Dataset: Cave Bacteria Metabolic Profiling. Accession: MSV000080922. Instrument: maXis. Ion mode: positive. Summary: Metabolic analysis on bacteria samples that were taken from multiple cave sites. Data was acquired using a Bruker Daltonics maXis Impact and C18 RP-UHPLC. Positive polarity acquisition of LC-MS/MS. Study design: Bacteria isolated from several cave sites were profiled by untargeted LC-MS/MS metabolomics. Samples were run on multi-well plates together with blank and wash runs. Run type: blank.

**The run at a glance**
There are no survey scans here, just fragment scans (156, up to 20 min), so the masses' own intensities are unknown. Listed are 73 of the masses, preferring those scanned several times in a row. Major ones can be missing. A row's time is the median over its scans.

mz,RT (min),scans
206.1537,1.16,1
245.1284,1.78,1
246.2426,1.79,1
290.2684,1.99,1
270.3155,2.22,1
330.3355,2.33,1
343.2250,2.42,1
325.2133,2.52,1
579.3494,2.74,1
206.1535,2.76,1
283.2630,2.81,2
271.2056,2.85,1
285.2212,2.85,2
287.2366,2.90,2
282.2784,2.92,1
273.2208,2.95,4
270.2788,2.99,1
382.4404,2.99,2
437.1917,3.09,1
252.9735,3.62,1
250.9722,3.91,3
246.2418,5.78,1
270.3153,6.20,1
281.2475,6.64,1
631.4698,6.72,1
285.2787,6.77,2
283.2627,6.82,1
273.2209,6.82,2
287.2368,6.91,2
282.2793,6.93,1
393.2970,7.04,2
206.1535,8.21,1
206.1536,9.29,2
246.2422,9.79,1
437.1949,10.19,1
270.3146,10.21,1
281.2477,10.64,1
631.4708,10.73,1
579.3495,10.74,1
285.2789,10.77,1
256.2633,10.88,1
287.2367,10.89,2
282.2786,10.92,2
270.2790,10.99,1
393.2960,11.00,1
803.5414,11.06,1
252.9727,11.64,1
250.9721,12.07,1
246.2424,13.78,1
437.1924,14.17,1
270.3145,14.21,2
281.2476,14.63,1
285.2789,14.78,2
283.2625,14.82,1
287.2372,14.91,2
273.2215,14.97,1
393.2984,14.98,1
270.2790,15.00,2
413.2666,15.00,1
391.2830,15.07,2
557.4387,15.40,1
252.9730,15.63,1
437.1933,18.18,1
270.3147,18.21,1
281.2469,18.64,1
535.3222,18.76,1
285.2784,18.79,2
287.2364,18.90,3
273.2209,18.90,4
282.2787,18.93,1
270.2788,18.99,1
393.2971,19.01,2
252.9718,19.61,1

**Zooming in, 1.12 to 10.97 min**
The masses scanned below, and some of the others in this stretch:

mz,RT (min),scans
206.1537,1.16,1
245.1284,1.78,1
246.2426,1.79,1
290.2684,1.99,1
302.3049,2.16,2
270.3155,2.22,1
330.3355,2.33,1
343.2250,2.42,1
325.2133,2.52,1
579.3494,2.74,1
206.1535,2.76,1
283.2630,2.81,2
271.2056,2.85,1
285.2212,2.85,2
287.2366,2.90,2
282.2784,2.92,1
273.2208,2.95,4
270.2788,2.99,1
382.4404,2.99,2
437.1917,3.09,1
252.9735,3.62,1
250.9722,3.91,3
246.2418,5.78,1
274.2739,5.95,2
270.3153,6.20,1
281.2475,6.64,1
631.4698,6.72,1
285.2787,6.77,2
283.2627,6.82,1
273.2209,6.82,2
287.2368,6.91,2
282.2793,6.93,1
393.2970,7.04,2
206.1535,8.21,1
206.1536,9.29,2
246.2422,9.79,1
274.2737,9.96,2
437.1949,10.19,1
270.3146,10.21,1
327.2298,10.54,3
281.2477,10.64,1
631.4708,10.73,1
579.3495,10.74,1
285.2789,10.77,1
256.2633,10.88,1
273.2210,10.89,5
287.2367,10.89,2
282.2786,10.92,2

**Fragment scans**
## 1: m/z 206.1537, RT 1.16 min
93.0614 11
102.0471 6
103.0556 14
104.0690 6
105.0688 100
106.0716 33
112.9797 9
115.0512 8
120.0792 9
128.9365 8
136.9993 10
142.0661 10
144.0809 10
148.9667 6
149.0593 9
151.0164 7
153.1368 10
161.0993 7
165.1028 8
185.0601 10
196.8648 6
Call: Likely formula C13H19NO ([M+H]+, ion C13H20NO+).
Chance of each structure for C13H19NO [M+H]+: Amfepramone, CCN(CC)C(C)C(=O)c1ccccc1, p=11%; 3-methyl-n-(2-phenylethyl)butanamide, CC(C)CC(=O)NCCc1ccccc1, p=5%; 2-Methylbutyric acid 2-phenylethylamide, CCC(C)C(=O)NCCc1ccccc1, p=3%; something else, p=81%
Fragment ions: 144.0809 C10H10N+; 120.0792 C8H10N+; 105.0688 C8H9+; 103.0556 C8H7+

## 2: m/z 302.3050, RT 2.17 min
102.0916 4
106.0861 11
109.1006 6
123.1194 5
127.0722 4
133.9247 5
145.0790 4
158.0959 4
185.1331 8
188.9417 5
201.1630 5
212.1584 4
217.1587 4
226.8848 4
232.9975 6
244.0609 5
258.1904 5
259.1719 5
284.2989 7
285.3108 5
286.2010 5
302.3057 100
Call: Tentative composition C18H40NO2+.

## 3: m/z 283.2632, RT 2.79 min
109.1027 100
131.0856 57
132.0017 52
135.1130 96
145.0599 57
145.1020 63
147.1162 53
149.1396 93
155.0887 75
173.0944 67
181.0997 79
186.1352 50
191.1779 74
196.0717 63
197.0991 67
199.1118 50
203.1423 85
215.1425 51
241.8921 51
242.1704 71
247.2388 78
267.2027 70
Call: Tentative composition C18H35O2+. Much of the strong signal is not assigned to this ion.

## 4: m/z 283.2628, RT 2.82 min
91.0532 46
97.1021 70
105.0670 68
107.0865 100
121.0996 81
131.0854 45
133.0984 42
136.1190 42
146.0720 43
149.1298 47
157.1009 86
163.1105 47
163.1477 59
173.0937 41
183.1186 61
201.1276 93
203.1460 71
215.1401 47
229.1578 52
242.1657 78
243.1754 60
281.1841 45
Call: Tentative composition C18H35O2+. Much of the strong signal is not assigned to this ion.

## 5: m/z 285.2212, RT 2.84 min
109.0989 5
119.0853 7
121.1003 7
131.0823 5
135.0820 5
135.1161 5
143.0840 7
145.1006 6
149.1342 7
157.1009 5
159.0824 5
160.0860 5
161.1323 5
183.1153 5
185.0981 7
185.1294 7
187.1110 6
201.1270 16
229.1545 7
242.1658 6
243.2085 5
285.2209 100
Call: Tentative composition C20H29O+.
Fragment ions: 285.2209 precursor; 243.2085 C18H27+; 201.1270 C14H17O+; 187.1110 C13H15O+; 185.0981 C13H13O+; 183.1153 C14H15+; 161.1323 C12H17+; 159.0824 C11H11O+; 157.1009 C12H13+; 149.1342 C11H17+; 145.1006 C11H13+; 143.0840 C11H11+; 135.1161 C10H15+; 135.0820 C9H11O+; 121.1003 C9H13+; 119.0853 C9H11+

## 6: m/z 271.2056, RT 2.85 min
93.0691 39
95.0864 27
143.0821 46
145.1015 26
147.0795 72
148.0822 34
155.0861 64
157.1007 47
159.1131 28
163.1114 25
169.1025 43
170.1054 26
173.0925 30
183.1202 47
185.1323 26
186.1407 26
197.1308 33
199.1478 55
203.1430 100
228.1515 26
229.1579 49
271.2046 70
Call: Tentative composition C19H27O+.
Fragment ions: 271.2046 precursor; 229.1579 C16H21O+; 203.1430 C14H19O+; 199.1478 C15H19+; 197.1308 C15H17+; 185.1323 C14H17+; 169.1025 C13H13+; 163.1114 C11H15O+; 157.1007 C12H13+; 155.0861 C12H11+; 147.0795 C10H11O+; 145.1015 C11H13+; 95.0864 C7H11+; 93.0691 C7H9+

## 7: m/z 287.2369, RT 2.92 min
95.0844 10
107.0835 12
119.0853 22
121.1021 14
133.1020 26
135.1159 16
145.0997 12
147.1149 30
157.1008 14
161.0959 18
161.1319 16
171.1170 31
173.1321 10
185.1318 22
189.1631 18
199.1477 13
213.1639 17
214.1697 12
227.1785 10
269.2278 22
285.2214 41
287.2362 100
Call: Ion formula C20H31O+; adduct and structure open.
Fragment ions: 287.2362 precursor; 269.2278 C20H29+; 227.1785 C17H23+; 213.1639 C16H21+; 199.1477 C15H19+; 189.1631 C14H21+; 185.1318 C14H17+; 173.1321 C13H17+; 171.1170 C13H15+; 161.1319 C12H17+; 161.0959 C11H13O+; 157.1008 C12H13+; 145.0997 C11H13+; 135.1159 C10H15+; 133.1020 C10H13+; 121.1021 C9H13+; 119.0853 C9H11+; 95.0844 C7H11+

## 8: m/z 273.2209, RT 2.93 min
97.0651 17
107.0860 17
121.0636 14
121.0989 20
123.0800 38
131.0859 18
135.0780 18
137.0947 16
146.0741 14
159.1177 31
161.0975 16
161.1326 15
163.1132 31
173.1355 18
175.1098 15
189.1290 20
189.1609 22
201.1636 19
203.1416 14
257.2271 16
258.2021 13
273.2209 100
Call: Tentative composition C19H29O+.
Fragment ions: 273.2209 precursor; 203.1416 C14H19O+; 201.1636 C15H21+; 189.1290 C13H17O+; 163.1132 C11H15O+; 161.1326 C12H17+; 161.0975 C11H13O+; 159.1177 C12H15+; 137.0947 C9H13O+; 131.0859 C10H11+; 123.0800 C8H11O+; 121.0636 C8H9O+; 107.0860 C8H11+; 97.0651 C6H9O+

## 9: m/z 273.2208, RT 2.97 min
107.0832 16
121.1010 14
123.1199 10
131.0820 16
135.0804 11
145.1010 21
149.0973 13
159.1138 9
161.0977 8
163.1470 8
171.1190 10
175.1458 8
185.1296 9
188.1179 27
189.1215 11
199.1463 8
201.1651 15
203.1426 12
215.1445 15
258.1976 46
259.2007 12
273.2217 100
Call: Tentative composition C19H29O+.
Fragment ions: 273.2217 precursor; 215.1445 C15H19O+; 203.1426 C14H19O+; 201.1651 C15H21+; 199.1463 C15H19+; 163.1470 C12H19+; 161.0977 C11H13O+; 149.0973 C10H13O+; 145.1010 C11H13+; 135.0804 C9H11O+; 121.1010 C9H13+

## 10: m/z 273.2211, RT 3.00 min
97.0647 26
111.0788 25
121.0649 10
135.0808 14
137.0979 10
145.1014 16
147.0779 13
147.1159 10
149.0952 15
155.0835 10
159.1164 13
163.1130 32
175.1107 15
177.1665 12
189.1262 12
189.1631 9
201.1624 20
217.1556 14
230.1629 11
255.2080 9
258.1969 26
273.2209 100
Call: Likely formula C19H28O ([M+H]+, ion C19H29O+).
Fragment ions: 273.2209 precursor; 255.2080 C19H27+; 201.1624 C15H21+; 189.1631 C14H21+; 189.1262 C13H17O+; 175.1107 C12H15O+; 163.1130 C11H15O+; 159.1164 C12H15+; 149.0952 C10H13O+; 147.1159 C11H15+; 145.1014 C11H13+; 137.0979 C9H13O+; 135.0808 C9H11O+; 121.0649 C8H9O+; 111.0788 C7H11O+; 97.0647 C6H9O+

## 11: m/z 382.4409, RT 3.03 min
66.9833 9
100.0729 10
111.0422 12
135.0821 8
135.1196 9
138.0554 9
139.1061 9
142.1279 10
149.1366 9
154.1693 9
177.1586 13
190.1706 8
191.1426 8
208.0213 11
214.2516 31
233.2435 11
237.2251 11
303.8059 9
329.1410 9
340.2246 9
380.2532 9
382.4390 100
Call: Tentative composition C26H56N+.

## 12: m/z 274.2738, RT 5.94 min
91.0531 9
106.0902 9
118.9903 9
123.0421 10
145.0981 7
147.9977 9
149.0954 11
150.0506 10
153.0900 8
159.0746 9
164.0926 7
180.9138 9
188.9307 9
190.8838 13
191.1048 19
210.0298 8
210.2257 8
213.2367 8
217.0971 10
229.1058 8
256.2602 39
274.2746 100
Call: Ion formula C16H36NO2+; adduct and structure open. This scan alone may not settle the call.

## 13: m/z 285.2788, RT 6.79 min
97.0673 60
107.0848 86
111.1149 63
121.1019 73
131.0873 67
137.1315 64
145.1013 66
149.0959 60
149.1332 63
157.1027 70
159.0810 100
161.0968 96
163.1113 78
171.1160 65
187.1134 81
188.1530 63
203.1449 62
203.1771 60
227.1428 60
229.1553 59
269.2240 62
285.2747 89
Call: Tentative composition C18H37O2+. This scan alone may not settle the call.

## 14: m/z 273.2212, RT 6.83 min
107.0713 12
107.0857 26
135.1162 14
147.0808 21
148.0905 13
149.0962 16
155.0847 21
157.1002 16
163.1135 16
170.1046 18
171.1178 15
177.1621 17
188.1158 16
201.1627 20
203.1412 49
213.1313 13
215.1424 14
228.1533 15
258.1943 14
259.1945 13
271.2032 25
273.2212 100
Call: Tentative composition C19H29O+.

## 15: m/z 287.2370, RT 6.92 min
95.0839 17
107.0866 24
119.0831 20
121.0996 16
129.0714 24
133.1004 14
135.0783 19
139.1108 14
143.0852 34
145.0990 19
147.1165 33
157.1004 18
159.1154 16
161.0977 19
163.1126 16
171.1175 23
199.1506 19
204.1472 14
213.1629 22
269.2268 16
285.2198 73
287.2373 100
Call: Ion formula C20H31O+; adduct and structure open.
Fragment ions: 287.2373 precursor; 269.2268 C20H29+; 213.1629 C16H21+; 199.1506 C15H19+; 171.1175 C13H15+; 163.1126 C11H15O+; 161.0977 C11H13O+; 159.1154 C12H15+; 157.1004 C12H13+; 147.1165 C11H15+; 143.0852 C11H11+; 139.1108 C9H15O+; 133.1004 C10H13+; 129.0714 C10H9+; 121.0996 C9H13+; 107.0866 C8H11+; 95.0839 C7H11+

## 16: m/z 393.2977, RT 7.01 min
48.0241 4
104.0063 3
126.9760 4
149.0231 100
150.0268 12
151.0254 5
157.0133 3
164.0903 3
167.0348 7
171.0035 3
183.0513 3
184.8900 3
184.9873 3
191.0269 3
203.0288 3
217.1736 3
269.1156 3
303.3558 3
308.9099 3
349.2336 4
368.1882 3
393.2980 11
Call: Tentative composition C22H42NaO4+. This scan alone may not settle the call.

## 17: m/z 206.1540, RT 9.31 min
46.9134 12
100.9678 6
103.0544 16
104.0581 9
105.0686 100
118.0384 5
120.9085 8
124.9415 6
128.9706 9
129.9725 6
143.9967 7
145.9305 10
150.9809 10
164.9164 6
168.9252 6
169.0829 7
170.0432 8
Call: Tentative composition C13H20NO+.
Fragment ions: 105.0686 C8H9+; 103.0544 C8H7+

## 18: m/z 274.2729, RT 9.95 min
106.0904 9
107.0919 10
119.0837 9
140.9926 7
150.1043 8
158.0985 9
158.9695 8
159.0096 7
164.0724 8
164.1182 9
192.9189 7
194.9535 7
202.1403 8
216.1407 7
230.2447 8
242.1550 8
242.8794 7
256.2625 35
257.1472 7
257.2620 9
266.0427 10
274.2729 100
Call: Tentative composition C16H36NO2+.

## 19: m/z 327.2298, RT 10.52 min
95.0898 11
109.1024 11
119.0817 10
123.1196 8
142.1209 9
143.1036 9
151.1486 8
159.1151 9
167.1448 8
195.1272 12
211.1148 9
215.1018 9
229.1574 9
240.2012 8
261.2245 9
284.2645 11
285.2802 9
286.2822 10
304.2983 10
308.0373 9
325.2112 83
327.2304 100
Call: Tentative composition C20H32NaO2+. This ion alone may not settle the call.

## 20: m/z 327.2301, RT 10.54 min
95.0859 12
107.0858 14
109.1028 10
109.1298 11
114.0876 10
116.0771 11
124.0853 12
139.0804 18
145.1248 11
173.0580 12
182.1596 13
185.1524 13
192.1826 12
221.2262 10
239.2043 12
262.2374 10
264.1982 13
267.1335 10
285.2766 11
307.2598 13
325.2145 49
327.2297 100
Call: Tentative composition C20H32NaO2+. This ion alone may not settle the call.

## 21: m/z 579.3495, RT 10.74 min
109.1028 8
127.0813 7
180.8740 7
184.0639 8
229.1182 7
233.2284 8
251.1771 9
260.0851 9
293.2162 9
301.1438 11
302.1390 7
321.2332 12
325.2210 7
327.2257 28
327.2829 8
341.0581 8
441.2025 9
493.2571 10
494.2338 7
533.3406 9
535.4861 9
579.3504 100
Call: Losses from the precursor: CH2O2 to 533.3406. By mass alone: 109.1028 C8H13+.

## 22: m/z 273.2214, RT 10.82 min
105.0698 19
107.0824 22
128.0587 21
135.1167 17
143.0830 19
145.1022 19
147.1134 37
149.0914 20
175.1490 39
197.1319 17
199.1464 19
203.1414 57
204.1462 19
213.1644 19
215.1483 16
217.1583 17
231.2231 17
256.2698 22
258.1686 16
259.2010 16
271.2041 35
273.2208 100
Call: Tentative composition C19H29O+.

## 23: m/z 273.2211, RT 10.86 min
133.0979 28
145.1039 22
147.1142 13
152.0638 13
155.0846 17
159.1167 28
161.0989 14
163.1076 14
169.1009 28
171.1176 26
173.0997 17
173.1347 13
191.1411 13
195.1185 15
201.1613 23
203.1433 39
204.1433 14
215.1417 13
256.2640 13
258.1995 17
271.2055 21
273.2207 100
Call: Tentative composition C19H29O+.

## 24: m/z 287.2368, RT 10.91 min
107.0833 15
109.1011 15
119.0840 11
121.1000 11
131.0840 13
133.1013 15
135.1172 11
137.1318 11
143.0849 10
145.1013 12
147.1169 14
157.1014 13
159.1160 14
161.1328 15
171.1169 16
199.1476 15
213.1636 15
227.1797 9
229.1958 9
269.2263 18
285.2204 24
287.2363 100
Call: Ion formula C20H31O+; adduct and structure open.
Fragment ions: 287.2363 precursor; 269.2263 C20H29+; 229.1958 C17H25+; 227.1797 C17H23+; 213.1636 C16H21+; 199.1476 C15H19+; 171.1169 C13H15+; 161.1328 C12H17+; 159.1160 C12H15+; 157.1014 C12H13+; 147.1169 C11H15+; 145.1013 C11H13+; 143.0849 C11H11+; 137.1318 C10H17+; 135.1172 C10H15+; 133.1013 C10H13+; 131.0840 C10H11+; 121.1000 C9H13+; 119.0840 C9H11+; 109.1011 C8H13+

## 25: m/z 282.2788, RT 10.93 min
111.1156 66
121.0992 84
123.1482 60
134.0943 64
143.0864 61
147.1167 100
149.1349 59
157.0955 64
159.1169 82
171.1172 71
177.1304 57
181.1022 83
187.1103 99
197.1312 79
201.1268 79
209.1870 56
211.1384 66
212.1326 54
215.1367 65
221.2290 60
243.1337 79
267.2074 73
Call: Tentative composition C18H36NO+. This scan alone may not settle the call. Much of the strong signal is not assigned to this ion.

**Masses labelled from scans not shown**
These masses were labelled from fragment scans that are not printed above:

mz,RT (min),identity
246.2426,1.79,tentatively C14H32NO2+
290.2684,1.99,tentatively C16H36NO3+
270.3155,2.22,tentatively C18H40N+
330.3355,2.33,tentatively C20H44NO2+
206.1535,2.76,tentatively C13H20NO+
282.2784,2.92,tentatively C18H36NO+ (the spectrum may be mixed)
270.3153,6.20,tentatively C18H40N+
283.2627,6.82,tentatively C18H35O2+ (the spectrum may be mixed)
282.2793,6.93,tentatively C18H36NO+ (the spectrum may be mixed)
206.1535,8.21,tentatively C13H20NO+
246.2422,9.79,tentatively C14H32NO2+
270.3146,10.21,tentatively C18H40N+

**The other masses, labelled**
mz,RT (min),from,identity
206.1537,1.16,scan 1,probably C13H19NO [M+H]+
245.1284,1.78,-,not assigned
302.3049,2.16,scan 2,tentatively C18H40NO2+
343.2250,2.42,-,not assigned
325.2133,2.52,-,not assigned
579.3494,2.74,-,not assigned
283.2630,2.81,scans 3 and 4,tentatively C18H35O2+ (the spectrum may be mixed)
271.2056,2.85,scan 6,tentatively C19H27O+
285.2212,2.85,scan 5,tentatively C20H29O+
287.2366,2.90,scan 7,C20H31O+
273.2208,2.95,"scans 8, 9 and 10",probably C19H28O [M+H]+
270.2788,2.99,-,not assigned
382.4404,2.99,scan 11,tentatively C26H56N+
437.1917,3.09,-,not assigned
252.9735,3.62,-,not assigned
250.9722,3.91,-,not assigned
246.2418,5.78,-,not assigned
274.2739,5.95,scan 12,probably C16H36NO2+
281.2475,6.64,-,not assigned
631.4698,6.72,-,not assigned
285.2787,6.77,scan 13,tentatively C18H37O2+
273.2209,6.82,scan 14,tentatively C19H29O+
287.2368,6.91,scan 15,C20H31O+
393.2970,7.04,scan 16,tentatively C22H42NaO4+
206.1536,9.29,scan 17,tentatively C13H20NO+
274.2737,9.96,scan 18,tentatively C16H36NO2+
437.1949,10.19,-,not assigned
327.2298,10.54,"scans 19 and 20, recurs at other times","tentatively C20H32NaO2+ (perhaps background, or a peak's tail)"
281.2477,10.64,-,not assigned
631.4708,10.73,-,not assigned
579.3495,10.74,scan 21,not assigned
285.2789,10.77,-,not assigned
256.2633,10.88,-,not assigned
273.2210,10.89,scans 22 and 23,tentatively C19H29O+
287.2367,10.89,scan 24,C20H31O+
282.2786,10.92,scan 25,tentatively C18H36NO+ (the spectrum may be mixed)